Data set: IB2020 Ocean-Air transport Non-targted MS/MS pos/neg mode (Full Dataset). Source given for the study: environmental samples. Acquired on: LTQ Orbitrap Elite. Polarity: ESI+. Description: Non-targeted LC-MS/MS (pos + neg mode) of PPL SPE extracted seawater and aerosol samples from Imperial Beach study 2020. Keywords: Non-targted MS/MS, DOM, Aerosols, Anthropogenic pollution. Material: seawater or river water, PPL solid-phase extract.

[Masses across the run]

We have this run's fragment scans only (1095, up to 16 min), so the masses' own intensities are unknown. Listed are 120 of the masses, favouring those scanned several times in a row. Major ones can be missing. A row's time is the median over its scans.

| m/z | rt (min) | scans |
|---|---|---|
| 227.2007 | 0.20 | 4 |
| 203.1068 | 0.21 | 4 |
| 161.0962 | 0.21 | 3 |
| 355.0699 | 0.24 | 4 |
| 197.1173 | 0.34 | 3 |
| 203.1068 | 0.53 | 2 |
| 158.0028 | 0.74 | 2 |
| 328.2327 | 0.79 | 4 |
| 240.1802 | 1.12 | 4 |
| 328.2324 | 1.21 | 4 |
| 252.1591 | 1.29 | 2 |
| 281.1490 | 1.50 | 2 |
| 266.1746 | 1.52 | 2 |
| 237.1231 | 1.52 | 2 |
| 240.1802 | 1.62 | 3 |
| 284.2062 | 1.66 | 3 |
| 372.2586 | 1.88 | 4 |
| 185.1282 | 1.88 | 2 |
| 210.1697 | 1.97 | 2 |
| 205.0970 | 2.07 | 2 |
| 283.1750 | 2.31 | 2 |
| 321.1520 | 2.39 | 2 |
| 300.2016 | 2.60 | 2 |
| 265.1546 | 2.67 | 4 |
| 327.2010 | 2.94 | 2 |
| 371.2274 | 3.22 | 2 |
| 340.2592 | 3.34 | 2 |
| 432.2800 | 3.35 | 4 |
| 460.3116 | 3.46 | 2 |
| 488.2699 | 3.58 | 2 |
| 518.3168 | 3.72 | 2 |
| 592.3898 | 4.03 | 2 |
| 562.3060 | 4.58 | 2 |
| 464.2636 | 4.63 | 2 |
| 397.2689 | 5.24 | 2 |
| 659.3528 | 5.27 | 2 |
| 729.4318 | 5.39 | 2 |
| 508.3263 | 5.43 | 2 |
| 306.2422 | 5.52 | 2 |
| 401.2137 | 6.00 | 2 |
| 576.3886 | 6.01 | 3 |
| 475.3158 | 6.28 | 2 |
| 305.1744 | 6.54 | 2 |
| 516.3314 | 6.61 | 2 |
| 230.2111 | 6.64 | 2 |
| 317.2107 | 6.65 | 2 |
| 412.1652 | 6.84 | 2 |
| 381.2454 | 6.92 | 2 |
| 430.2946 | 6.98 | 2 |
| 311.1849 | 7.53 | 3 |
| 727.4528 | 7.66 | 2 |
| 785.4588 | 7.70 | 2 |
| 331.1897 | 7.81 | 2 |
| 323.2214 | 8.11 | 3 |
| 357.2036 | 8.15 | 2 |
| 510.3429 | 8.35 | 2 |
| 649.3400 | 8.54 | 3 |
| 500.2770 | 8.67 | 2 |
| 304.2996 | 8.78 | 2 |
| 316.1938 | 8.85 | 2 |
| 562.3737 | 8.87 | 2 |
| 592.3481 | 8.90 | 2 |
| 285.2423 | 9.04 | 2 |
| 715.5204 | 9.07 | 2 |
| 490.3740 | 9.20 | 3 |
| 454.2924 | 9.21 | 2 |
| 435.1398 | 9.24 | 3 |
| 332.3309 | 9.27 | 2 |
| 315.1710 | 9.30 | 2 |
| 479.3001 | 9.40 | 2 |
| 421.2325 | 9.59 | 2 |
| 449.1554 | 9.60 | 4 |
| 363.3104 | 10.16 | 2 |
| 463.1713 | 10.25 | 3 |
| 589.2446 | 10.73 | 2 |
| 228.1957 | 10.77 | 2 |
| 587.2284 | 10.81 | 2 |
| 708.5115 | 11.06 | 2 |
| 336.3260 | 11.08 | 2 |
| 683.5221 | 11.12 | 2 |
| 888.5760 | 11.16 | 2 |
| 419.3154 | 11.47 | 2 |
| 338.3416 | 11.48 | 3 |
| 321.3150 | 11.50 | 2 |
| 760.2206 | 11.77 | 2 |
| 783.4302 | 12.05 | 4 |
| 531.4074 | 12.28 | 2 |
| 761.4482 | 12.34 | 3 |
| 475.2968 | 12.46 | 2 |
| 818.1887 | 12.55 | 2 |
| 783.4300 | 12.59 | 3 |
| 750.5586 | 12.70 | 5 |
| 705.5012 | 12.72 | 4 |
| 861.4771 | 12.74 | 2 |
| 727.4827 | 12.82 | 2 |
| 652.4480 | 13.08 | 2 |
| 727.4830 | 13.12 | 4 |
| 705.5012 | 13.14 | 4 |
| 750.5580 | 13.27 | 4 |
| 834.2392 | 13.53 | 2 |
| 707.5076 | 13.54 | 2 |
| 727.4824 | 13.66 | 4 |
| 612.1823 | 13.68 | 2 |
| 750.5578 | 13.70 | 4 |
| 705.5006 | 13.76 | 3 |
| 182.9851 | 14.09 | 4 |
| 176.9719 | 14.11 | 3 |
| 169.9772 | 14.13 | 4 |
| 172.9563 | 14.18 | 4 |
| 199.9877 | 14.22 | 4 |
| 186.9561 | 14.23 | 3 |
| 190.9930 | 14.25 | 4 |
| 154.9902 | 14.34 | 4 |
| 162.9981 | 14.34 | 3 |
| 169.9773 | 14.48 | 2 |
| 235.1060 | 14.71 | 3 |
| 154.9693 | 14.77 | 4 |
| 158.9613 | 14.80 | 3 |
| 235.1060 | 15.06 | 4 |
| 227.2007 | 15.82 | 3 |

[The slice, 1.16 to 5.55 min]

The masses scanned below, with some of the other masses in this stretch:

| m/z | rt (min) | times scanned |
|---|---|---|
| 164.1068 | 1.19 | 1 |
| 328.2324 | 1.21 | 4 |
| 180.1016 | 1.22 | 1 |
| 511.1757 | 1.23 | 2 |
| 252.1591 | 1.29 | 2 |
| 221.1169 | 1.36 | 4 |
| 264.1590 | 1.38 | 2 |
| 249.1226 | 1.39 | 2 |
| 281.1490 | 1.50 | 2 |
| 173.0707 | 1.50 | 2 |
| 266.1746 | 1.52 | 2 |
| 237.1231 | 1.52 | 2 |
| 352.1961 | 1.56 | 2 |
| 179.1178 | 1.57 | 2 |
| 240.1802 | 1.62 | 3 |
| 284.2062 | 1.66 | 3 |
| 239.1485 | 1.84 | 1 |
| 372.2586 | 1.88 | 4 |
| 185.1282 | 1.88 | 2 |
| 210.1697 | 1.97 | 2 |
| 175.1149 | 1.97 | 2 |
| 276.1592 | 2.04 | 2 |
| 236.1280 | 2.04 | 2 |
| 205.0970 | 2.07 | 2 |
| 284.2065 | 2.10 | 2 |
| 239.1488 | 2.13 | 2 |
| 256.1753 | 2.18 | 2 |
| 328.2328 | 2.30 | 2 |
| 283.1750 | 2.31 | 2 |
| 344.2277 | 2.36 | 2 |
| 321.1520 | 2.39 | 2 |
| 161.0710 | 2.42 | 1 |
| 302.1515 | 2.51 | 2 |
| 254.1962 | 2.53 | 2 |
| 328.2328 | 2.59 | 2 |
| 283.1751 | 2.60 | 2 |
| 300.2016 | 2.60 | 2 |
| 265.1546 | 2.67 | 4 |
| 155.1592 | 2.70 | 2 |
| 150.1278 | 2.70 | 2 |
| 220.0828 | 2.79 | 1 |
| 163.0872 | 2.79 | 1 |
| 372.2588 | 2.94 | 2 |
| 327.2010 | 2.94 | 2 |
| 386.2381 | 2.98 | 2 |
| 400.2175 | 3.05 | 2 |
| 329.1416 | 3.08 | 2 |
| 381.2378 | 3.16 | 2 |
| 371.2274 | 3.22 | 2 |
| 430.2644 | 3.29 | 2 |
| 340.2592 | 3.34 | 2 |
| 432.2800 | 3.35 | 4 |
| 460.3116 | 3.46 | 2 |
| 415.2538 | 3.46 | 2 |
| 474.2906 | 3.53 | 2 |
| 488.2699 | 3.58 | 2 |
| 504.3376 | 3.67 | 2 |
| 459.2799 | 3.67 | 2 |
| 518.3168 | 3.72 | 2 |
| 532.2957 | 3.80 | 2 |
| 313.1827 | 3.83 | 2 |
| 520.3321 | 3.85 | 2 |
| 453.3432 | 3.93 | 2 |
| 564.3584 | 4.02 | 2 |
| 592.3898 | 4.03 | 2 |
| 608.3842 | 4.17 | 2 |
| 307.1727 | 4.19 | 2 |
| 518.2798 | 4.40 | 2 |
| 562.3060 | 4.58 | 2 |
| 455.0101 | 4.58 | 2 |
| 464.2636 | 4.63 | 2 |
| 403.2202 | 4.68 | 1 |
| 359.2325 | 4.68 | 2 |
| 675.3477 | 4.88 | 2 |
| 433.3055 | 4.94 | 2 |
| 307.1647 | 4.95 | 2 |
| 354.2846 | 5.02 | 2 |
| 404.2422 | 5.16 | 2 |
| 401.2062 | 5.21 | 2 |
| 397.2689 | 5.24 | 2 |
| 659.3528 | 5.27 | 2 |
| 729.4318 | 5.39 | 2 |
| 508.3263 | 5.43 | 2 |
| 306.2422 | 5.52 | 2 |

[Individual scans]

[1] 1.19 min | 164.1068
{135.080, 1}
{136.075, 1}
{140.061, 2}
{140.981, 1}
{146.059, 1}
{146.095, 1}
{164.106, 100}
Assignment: Likely formula C10H13NO ([M+H]+, ion C10H14NO+).

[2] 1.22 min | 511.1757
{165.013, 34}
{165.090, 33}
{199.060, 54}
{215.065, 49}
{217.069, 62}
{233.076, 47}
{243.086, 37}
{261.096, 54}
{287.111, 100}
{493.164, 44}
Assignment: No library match. Formula: undetermined. Losses from the precursor: H2O to 493.164. By mass alone: 165.090 C10H13O2+.

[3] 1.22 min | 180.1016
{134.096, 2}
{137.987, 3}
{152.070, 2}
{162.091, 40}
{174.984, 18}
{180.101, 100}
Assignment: Likely formula C10H13NO2 ([M+H]+, ion C10H14NO2+). Confidence 0.79.
Peak assignments: 134.096 = C9H12N+ (loss of CH2O2); 152.070 = C8H10NO2+ (loss of C2H4); 162.091 = C10H12NO+ (loss of H2O); 180.101 = C10H14NO2+ precursor

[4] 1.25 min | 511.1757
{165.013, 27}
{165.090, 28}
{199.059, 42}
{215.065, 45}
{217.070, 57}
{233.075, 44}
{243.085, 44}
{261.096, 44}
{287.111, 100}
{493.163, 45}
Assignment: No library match. Formula: undetermined. Losses from the precursor: H2O to 493.163.

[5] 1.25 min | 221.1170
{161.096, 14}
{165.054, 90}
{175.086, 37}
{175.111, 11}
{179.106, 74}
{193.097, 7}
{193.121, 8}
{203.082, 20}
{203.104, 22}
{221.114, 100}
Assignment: Tentative composition C13H17O3+. Confidence 0.70.
Peak assignments: 161.096 = C11H13O+ (loss of C2H4O2); 165.054 = C9H9O3+ (loss of C4H8); 175.111 = C12H15O+ (loss of CH2O2); 179.106 = C11H15O2+ (loss of C2H2O); 193.121 = C12H17O2+ (loss of CO); 221.114 = C13H17O3+ precursor

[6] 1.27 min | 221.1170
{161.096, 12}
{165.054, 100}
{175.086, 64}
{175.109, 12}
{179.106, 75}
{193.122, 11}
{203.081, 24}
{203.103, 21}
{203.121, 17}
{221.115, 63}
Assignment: Tentative composition C13H17O3+. Confidence 0.70.
Peak assignments: 161.096 = C11H13O+ (loss of C2H4O2); 165.054 = C9H9O3+ (loss of C4H8); 179.106 = C11H15O2+ (loss of C2H2O); 193.122 = C12H17O2+ (loss of CO); 221.115 = C13H17O3+ precursor

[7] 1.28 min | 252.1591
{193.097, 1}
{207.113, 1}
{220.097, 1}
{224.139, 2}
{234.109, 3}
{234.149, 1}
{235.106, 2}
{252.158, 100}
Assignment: Composition C14H22NO3+; not identified further. Another ion of the same compound would help confirm this.

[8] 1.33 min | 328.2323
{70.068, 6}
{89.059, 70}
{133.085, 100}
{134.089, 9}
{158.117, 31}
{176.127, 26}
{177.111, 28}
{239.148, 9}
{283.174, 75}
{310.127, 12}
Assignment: Tentative composition C14H34NO7+. Confidence 0.90.
Peak assignments: 89.059 = C4H9O2+; 133.085 = C6H13O3+; 158.117 = C8H16NO2+; 176.127 = C8H18NO3+; 177.111 = C8H17O4+; 239.148 = C10H23O6+ (loss of C4H11NO); 283.174 = C12H27O7+ (loss of C2H7N)

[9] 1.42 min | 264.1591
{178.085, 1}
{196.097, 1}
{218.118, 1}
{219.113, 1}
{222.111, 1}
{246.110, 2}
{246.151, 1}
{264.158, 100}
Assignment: Composition C15H22NO3+; not identified further. Another ion of the same compound would help confirm this.

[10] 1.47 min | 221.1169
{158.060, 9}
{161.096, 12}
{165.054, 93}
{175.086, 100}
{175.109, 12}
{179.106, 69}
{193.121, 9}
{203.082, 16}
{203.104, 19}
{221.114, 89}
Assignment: Tentative composition C13H17O3+. Possibly formed in the source. Confidence 0.70.
Peak assignments: 161.096 = C11H13O+ (loss of C2H4O2); 165.054 = C9H9O3+ (loss of C4H8); 179.106 = C11H15O2+ (loss of C2H2O); 193.121 = C12H17O2+ (loss of CO); 221.114 = C13H17O3+ precursor

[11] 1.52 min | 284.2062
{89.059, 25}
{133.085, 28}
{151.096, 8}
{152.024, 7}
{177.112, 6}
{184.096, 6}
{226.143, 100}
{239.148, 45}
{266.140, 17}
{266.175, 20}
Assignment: Tentative composition C12H30NO6+.

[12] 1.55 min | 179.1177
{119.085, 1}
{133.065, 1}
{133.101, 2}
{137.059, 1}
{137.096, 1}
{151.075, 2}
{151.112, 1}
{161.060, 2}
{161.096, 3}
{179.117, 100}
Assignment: Tentative composition C10H15N2O+.

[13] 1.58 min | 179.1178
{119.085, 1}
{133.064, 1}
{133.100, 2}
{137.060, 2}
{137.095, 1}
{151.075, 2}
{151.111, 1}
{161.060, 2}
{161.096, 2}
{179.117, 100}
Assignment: Tentative composition C10H15N2O+.

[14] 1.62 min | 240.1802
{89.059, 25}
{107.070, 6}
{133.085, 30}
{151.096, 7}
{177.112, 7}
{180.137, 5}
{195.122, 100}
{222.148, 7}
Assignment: [M+NH4]+ of C10H22O5, probably 3,6,9,12-Tetraoxatetradecan-1-ol, CCOCCOCCOCCOCCO. Confidence 0.72.
Peak assignments: 89.059 = C4H9O2+; 107.070 = C4H11O3+ from *OCCOCCO; 151.096 = C6H15O4+ from *OCCOCCOCCO; 177.112 = C8H17O4+; 195.122 = C8H19O5+ (loss of C2H7N)
Possible structures for C10H22O5 [M+NH4]+ (probability): 3,6,9,12-Tetraoxatetradecan-1-ol, CCOCCOCCOCCOCCO: 0.72; not listed: 0.28

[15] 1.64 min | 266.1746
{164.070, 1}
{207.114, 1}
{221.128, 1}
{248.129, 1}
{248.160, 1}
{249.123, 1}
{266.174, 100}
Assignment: Tentative composition C15H24NO3+. A better scan would help confirm this.

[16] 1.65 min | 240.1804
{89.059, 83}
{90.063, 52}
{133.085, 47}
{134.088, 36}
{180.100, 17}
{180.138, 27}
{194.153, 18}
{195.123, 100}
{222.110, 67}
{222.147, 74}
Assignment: Composition C10H26NO5+; not identified further. A better scan would help confirm this.

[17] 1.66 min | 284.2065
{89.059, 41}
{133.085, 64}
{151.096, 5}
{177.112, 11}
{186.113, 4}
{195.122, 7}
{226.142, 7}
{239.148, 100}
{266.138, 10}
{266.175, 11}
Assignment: Likely formula C12H26O6 ([M+NH4]+, ion C12H30NO6+). Confidence 0.90.
Peak assignments: 89.059 = C4H9O2+; 133.085 = C6H13O3+; 151.096 = C6H15O4+ (loss of C6H15NO2); 195.122 = C8H19O5+ (loss of C4H11NO); 239.148 = C10H23O6+ (loss of C2H7N)
Possible structures for C12H26O6 [M+NH4]+ (probability): 3,6,9,12,15-Pentaoxaheptadecan-1-ol, CCOCCOCCOCCOCCOCCO: 0.51; not listed: 0.49

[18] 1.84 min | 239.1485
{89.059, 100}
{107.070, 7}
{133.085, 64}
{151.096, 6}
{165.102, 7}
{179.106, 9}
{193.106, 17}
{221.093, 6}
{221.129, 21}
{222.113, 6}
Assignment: [M+H]+ of C10H22O6, probably pentaethylene glycol, OCCOCCOCCOCCOCCO. Confidence 0.73.
Peak assignments: 89.059 = C4H9O2+ from *CCOCCO; 107.070 = C4H11O3+ from *OCCOCCO; 133.085 = C6H13O3+ from *CCOCCOCCO; 151.096 = C6H15O4+ from *OCCOCCOCCO; 193.106 = C8H17O5+ (loss of C2H6O)
Possible structures for C10H22O6 [M+H]+ (probability): pentaethylene glycol, OCCOCCOCCOCCOCCO: 0.73; not listed: 0.27

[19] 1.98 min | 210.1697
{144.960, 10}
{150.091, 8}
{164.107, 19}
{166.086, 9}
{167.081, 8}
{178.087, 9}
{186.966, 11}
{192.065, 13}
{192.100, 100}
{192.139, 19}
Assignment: Tentative composition C9H24NO4+. Another ion of the same compound would help confirm this.

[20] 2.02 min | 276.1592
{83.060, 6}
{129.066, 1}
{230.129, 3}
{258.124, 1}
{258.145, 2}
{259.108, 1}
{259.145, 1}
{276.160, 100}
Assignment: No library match. Formula: undetermined. By mass alone: 83.060 C4H7N2+.

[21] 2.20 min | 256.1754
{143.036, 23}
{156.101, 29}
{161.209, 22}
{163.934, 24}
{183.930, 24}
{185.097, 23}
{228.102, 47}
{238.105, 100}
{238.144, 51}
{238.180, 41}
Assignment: Tentative composition C10H26NO6+. Another ion of the same compound would help confirm this.

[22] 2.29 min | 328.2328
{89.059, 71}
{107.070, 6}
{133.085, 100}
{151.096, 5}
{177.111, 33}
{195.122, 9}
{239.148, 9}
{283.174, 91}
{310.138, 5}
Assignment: Tentatively CCOCCOCCOCCOCCOCCOCCO (C14H30O7, [M+NH4]+). Confidence 0.62.
Peak assignments: 89.059 = C4H9O2+; 107.070 = C4H11O3+; 133.085 = C6H13O3+; 151.096 = C6H15O4+ (loss of C8H19NO3); 177.111 = C8H17O4+; 195.122 = C8H19O5+ (loss of C6H15NO2); 239.148 = C10H23O6+ (loss of C4H11NO); 283.174 = C12H27O7+ (loss of C2H7N)
Possible structures for C14H30O7 [M+NH4]+ (probability): CCOCCOCCOCCOCCOCCOCCO: 0.62; not listed: 0.38

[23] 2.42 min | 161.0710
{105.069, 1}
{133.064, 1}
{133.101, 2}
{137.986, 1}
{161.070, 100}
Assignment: Tentative composition C9H9N2O+. This spectrum alone may not be enough to confirm it.

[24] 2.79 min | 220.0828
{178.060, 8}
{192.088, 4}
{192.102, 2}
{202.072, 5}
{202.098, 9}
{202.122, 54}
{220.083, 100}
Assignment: Tentative composition C9H10N5O2+. This spectrum alone may not be enough to confirm it.

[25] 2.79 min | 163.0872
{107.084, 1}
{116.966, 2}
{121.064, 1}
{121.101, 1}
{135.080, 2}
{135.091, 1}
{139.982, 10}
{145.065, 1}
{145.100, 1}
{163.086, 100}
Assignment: Tentative composition C9H11N2O+.

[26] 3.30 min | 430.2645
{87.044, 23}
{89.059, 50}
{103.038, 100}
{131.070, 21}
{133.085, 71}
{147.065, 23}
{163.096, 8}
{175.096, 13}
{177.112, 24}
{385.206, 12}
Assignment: Likely formula C18H36O10 ([M+NH4]+, ion C18H40NO10+). Confidence 0.93.
Peak assignments: 87.044 = C4H7O2+; 89.059 = C4H9O2+; 103.038 = C4H7O3+; 131.070 = C6H11O3+; 133.085 = C6H13O3+; 147.065 = C6H11O4+; 163.096 = C7H15O4+; 175.096 = C8H15O4+; 177.112 = C8H17O4+
Possible structures for C18H36O10 [M+NH4]+ (probability): CCOC(=O)COCCOCCOCCOCCOCCOCCOCCO: 0.35; COC(=O)CCOCCOCCOCCOCCOCCOCCOCCO: 0.13; not listed: 0.52

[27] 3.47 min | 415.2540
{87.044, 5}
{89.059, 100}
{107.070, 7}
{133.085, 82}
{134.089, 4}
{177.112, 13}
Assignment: Formula C18H38O10, ion [M+H]+. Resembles Nonaethylene glycol (OCCOCCOCCOCCOCCOCCOCCOCCOCCO) but not peak for peak; possibly an isomer.
Peak assignments: 87.044 = C4H7O2+; 89.059 = C4H9O2+; 107.070 = C4H11O3+; 133.085 = C6H13O3+; 177.112 = C8H17O4+

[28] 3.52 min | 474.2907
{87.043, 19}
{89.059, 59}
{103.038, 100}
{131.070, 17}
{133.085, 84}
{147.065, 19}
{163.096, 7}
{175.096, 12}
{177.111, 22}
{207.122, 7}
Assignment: Likely formula C20H40O11 ([M+NH4]+, ion C20H44NO11+). Confidence 0.98.
Peak assignments: 87.043 = C4H7O2+; 89.059 = C4H9O2+; 103.038 = C4H7O3+; 131.070 = C6H11O3+; 133.085 = C6H13O3+; 147.065 = C6H11O4+; 163.096 = C7H15O4+; 175.096 = C8H15O4+; 177.111 = C8H17O4+; 207.122 = C9H19O5+
Possible structures for C20H40O11 [M+NH4]+ (probability): CCOC(=O)COCCOCCOCCOCCOCCOCCOCCOCCO (in silico): 0.19; not listed: 0.81

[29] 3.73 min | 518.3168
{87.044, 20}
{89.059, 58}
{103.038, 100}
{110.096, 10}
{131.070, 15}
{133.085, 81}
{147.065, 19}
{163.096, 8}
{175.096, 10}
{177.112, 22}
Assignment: Likely formula C22H44O12 ([M+NH4]+, ion C22H48NO12+). Confidence 0.93.
Peak assignments: 87.044 = C4H7O2+; 89.059 = C4H9O2+; 103.038 = C4H7O3+; 131.070 = C6H11O3+; 133.085 = C6H13O3+; 147.065 = C6H11O4+; 163.096 = C7H15O4+; 175.096 = C8H15O4+; 177.112 = C8H17O4+
Possible structures for C22H44O12 [M+NH4]+ (probability): CCOC(=O)COCCOCCOCCOCCOCCOCCOCCOCCOCCO (in silico): 0.20; COC(=O)CCOCCOCCOCCOCCOCCOCCOCCOCCOCCO: 0.03; not listed: 0.77

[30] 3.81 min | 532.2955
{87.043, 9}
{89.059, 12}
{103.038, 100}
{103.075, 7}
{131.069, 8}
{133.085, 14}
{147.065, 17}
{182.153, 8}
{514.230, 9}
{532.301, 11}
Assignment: Likely formula C22H42O13 ([M+NH4]+, ion C22H46NO13+). Confidence 0.95.
Peak assignments: 87.043 = C4H7O2+; 89.059 = C4H9O2+; 103.038 = C4H7O3+; 103.075 = C5H11O2+; 131.069 = C6H11O3+; 133.085 = C6H13O3+; 147.065 = C6H11O4+; 182.153 = C11H20NO+
Possible structures for C22H42O13 [M+NH4]+ (probability): COC(=O)CCOCCOCCOCCOCCOCCOCCOCCOCCOCC(=O)O: 0.21; O=CCOCCOCCOCCOCCOCCOCCOCCOCCOCCOCC(=O)O: 0.18; COC(=O)COCCOCCOCCOCCOCCOCCOCCOCCOCC(=O)OC: 0.06; CC(=O)OCCOCCOCCOCCOCCOCCOCCOCCOCCOCC(=O)O: 0.06; not listed: 0.49

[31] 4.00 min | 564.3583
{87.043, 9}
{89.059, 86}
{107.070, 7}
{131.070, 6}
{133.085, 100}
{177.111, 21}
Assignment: C24H50O13, [M+NH4]+: dodecaethylene glycol or an isomer (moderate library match). O(CCOCCOCCOCCO)CCOCCOCCOCCOCCOCCOCCOCCO.
Peak assignments: 87.043 = C4H7O2+; 89.059 = C4H9O2+; 131.070 = C6H11O3+; 133.085 = C6H13O3+; 177.111 = C8H17O4+

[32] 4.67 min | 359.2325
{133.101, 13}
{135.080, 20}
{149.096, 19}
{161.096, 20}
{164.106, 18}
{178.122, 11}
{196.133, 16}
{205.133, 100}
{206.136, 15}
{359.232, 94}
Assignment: Composition C21H31N2O3+; not identified further. Confidence 0.93.
Peak assignments: 133.101 = C10H13+; 135.080 = C9H11O+; 149.096 = C10H13O+; 161.096 = C11H13O+ (loss of C10H18N2O2); 164.106 = C10H14NO+ (loss of C11H17NO2); 178.122 = C11H16NO+ (loss of C10H15NO2); 196.133 = C11H18NO2+ (loss of C10H13NO); 205.133 = C12H17N2O+ (loss of C9H14O2); 359.232 = C21H31N2O3+ precursor

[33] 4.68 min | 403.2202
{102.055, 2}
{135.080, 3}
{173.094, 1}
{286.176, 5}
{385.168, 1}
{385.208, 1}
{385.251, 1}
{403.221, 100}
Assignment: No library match. Tentative formulas, best first: C20H32N2NaO5+ 0.57. The first would be C20H32N2O5 as [M+Na]+. If C20H32N2NaO5+: fragments: 385.208 C20H30N2NaO4+, 286.176 C16H25NNaO2+, 173.094 C12H13O+, 135.080 C9H11O+, 102.055 C4H8NO2+. Losses from the precursor: H2O to 385.208.

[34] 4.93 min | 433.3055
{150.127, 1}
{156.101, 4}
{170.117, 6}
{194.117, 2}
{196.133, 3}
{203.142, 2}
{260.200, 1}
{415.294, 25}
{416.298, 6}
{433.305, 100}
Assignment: Composition C25H41N2O4+; not identified further. Confidence 0.99.
Peak assignments: 150.127 = C10H16N+; 156.101 = C8H14NO2+; 170.117 = C9H16NO2+; 194.117 = C11H16NO2+; 196.133 = C11H18NO2+; 203.142 = C14H19O+; 260.200 = C17H26NO+ (loss of C8H15NO3); 415.294 = C25H39N2O3+ (loss of H2O); 433.305 = C25H41N2O4+ precursor

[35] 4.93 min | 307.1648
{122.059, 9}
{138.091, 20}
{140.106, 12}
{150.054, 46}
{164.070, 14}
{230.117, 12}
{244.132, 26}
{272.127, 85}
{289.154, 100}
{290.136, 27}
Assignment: Composition C16H23N2O4+; not identified further. Confidence 0.98.
Peak assignments: 122.059 = C7H8NO+ (loss of C9H15NO3); 138.091 = C8H12NO+ (loss of C8H11NO3); 140.106 = C8H14NO+ (loss of C8H9NO3); 150.054 = C8H8NO2+ (loss of C8H15NO2); 164.070 = C9H10NO2+ (loss of C7H13NO2); 230.117 = C14H16NO2+ (loss of C2H7NO2); 244.132 = C15H18NO2+ (loss of CH5NO2); 272.127 = C16H18NO3+ (loss of H2O + NH3); 289.154 = C16H21N2O3+ (loss of H2O)

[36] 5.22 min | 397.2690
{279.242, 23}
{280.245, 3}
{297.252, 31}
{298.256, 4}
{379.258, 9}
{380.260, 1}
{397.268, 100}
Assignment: Tentative composition C21H37N2O5+. Confidence 0.57.
Peak assignments: 279.242 = C17H31N2O+ (loss of C4H6O4); 297.252 = C17H33N2O2+ (loss of C4H4O3); 379.258 = C21H35N2O4+ (loss of H2O); 397.268 = C21H37N2O5+ precursor

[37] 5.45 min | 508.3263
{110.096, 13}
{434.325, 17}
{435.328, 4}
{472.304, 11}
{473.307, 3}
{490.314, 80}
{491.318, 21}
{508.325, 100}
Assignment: Composition C28H46NO7+; not identified further. Confidence 0.99.
Peak assignments: 110.096 = C7H12N+; 434.325 = C26H44NO4+ (loss of C2H2O3); 472.304 = C28H42NO5+ (loss of 2 H2O); 490.314 = C28H44NO6+ (loss of H2O); 508.325 = C28H46NO7+ precursor

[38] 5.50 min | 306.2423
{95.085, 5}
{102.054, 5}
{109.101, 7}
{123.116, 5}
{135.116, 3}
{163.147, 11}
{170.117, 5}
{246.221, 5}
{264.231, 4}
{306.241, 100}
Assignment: Composition C19H32NO2+; not identified further. Confidence 0.99.
Peak assignments: 95.085 = C7H11+; 102.054 = C4H8NO2+; 109.101 = C8H13+ (loss of C11H19NO2); 123.116 = C9H15+ (loss of C10H17NO2); 135.116 = C10H15+ (loss of C9H17NO2); 163.147 = C12H19+ (loss of C7H13NO2); 170.117 = C9H16NO2+ (loss of C10H16); 246.221 = C17H28N+ (loss of C2H4O2); 264.231 = C17H30NO+ (loss of C2H2O); 306.241 = C19H32NO2+ precursor

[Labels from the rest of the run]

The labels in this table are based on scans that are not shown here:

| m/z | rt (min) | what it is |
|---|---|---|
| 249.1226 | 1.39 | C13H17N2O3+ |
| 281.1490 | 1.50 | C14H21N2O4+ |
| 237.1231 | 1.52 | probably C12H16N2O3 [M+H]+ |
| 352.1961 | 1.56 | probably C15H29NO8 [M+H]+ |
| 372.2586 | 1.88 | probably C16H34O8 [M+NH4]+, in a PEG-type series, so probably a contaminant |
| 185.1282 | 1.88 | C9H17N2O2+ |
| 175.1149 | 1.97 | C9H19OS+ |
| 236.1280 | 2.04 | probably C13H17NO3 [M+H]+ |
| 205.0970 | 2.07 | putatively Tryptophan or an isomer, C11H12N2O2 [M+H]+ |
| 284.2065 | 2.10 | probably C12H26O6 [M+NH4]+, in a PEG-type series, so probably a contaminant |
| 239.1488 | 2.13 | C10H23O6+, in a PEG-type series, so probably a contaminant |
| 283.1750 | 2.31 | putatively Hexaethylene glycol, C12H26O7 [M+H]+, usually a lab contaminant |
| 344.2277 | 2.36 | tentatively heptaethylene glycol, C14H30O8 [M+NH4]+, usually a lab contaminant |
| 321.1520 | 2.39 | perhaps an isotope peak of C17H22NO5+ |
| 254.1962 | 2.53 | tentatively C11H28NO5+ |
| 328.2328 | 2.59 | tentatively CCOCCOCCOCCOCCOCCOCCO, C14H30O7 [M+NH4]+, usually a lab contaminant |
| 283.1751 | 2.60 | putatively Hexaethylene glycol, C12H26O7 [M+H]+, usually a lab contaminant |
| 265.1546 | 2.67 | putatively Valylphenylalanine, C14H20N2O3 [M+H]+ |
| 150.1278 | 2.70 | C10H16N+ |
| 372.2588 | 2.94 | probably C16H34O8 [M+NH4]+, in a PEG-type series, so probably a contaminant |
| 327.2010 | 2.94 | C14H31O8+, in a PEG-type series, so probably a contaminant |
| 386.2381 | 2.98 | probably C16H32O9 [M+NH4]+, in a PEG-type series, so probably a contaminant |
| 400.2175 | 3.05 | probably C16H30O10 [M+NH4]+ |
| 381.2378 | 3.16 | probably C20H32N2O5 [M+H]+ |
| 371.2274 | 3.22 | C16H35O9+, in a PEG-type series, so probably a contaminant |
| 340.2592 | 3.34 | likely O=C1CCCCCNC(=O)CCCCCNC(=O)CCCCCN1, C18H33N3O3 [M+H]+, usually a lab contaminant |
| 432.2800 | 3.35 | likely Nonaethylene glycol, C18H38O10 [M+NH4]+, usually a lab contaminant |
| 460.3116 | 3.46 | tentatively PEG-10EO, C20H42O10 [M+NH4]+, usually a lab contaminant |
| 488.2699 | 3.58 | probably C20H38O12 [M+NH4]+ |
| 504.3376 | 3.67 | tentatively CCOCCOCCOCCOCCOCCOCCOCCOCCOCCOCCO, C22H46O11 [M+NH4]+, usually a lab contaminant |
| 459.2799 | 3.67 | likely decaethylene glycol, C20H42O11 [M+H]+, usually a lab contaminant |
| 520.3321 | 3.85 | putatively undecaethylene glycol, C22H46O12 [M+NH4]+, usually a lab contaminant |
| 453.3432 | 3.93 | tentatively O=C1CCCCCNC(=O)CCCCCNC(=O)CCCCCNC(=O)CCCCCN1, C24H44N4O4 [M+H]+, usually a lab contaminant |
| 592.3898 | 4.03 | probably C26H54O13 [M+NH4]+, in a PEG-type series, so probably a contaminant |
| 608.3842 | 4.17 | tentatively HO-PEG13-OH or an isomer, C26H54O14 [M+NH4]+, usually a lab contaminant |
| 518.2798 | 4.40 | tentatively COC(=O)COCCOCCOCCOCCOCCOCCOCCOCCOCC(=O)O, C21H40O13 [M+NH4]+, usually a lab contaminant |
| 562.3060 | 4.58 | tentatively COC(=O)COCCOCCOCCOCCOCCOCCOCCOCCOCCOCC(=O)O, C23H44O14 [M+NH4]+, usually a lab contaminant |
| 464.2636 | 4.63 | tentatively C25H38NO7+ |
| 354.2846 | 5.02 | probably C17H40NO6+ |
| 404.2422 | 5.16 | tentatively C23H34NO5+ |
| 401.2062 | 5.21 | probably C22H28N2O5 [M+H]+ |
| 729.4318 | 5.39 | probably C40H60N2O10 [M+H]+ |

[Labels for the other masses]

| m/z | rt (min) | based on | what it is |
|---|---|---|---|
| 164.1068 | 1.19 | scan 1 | probably C10H13NO [M+H]+ |
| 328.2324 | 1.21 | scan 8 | tentatively C14H34NO7+, in a PEG-type series, so probably a contaminant |
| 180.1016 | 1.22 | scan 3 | probably C10H13NO2 [M+H]+ |
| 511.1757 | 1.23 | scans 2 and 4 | not assigned |
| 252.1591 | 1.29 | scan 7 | probably C14H22NO3+ |
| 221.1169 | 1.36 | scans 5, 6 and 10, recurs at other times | tentatively C13H17O3+ (perhaps background, or a peak's tail) |
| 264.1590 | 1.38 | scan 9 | probably C15H22NO3+ |
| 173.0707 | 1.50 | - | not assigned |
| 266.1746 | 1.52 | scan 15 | tentatively C15H24NO3+ |
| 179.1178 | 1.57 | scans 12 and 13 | tentatively C10H15N2O+ |
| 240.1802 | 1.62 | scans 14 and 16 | likely 3,6,9,12-Tetraoxatetradecan-1-ol, C10H22O5 [M+NH4]+, usually a lab contaminant |
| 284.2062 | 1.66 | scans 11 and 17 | probably C12H26O6 [M+NH4]+, in a PEG-type series, so probably a contaminant |
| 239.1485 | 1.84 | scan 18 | likely pentaethylene glycol, C10H22O6 [M+H]+, usually a lab contaminant |
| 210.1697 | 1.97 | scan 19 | tentatively C9H24NO4+ |
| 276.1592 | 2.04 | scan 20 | not assigned |
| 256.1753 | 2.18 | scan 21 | tentatively C10H26NO6+, in a PEG-type series, so probably a contaminant |
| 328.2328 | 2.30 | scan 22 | tentatively CCOCCOCCOCCOCCOCCOCCO, C14H30O7 [M+NH4]+, usually a lab contaminant |
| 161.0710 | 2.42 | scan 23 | tentatively C9H9N2O+ |
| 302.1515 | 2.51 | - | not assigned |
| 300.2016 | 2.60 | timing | probably [M+NH4]+ of the molecule that gives 283.1751 (putatively Hexaethylene glycol), usually a lab contaminant |
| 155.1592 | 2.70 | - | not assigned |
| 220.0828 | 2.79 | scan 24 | tentatively C9H10N5O2+ |
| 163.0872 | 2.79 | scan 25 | tentatively C9H11N2O+ |
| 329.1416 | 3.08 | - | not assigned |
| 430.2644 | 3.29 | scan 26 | probably C18H36O10 [M+NH4]+, in a PEG-type series, so probably a contaminant |
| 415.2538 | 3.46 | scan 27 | tentatively Nonaethylene glycol or an isomer, C18H38O10 [M+H]+, usually a lab contaminant |
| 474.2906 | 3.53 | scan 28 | probably C20H40O11 [M+NH4]+, in a PEG-type series, so probably a contaminant |
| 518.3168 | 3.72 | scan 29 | probably C22H44O12 [M+NH4]+, in a PEG-type series, so probably a contaminant |
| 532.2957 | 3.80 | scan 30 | probably C22H42O13 [M+NH4]+ |
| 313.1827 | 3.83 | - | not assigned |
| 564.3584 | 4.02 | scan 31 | tentatively dodecaethylene glycol or an isomer, C24H50O13 [M+NH4]+, usually a lab contaminant |
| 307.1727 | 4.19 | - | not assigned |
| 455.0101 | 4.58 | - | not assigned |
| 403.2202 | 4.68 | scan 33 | not assigned |
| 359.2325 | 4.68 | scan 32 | C21H31N2O3+ |
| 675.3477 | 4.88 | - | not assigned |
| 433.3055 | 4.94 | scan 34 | C25H41N2O4+ |
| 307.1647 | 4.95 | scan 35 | C16H23N2O4+ |
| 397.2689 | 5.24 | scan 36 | tentatively C21H37N2O5+ |
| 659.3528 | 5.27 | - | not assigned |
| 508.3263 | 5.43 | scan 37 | C28H46NO7+ |
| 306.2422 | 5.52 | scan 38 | C19H32NO2+ |

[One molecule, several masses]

- At 2.60 min, 2 masses probably come from one molecule, putatively Hexaethylene glycol (C12H26O7), usually a lab contaminant: 283.1751 [M+H]+ and 300.2016 [M+NH4]+.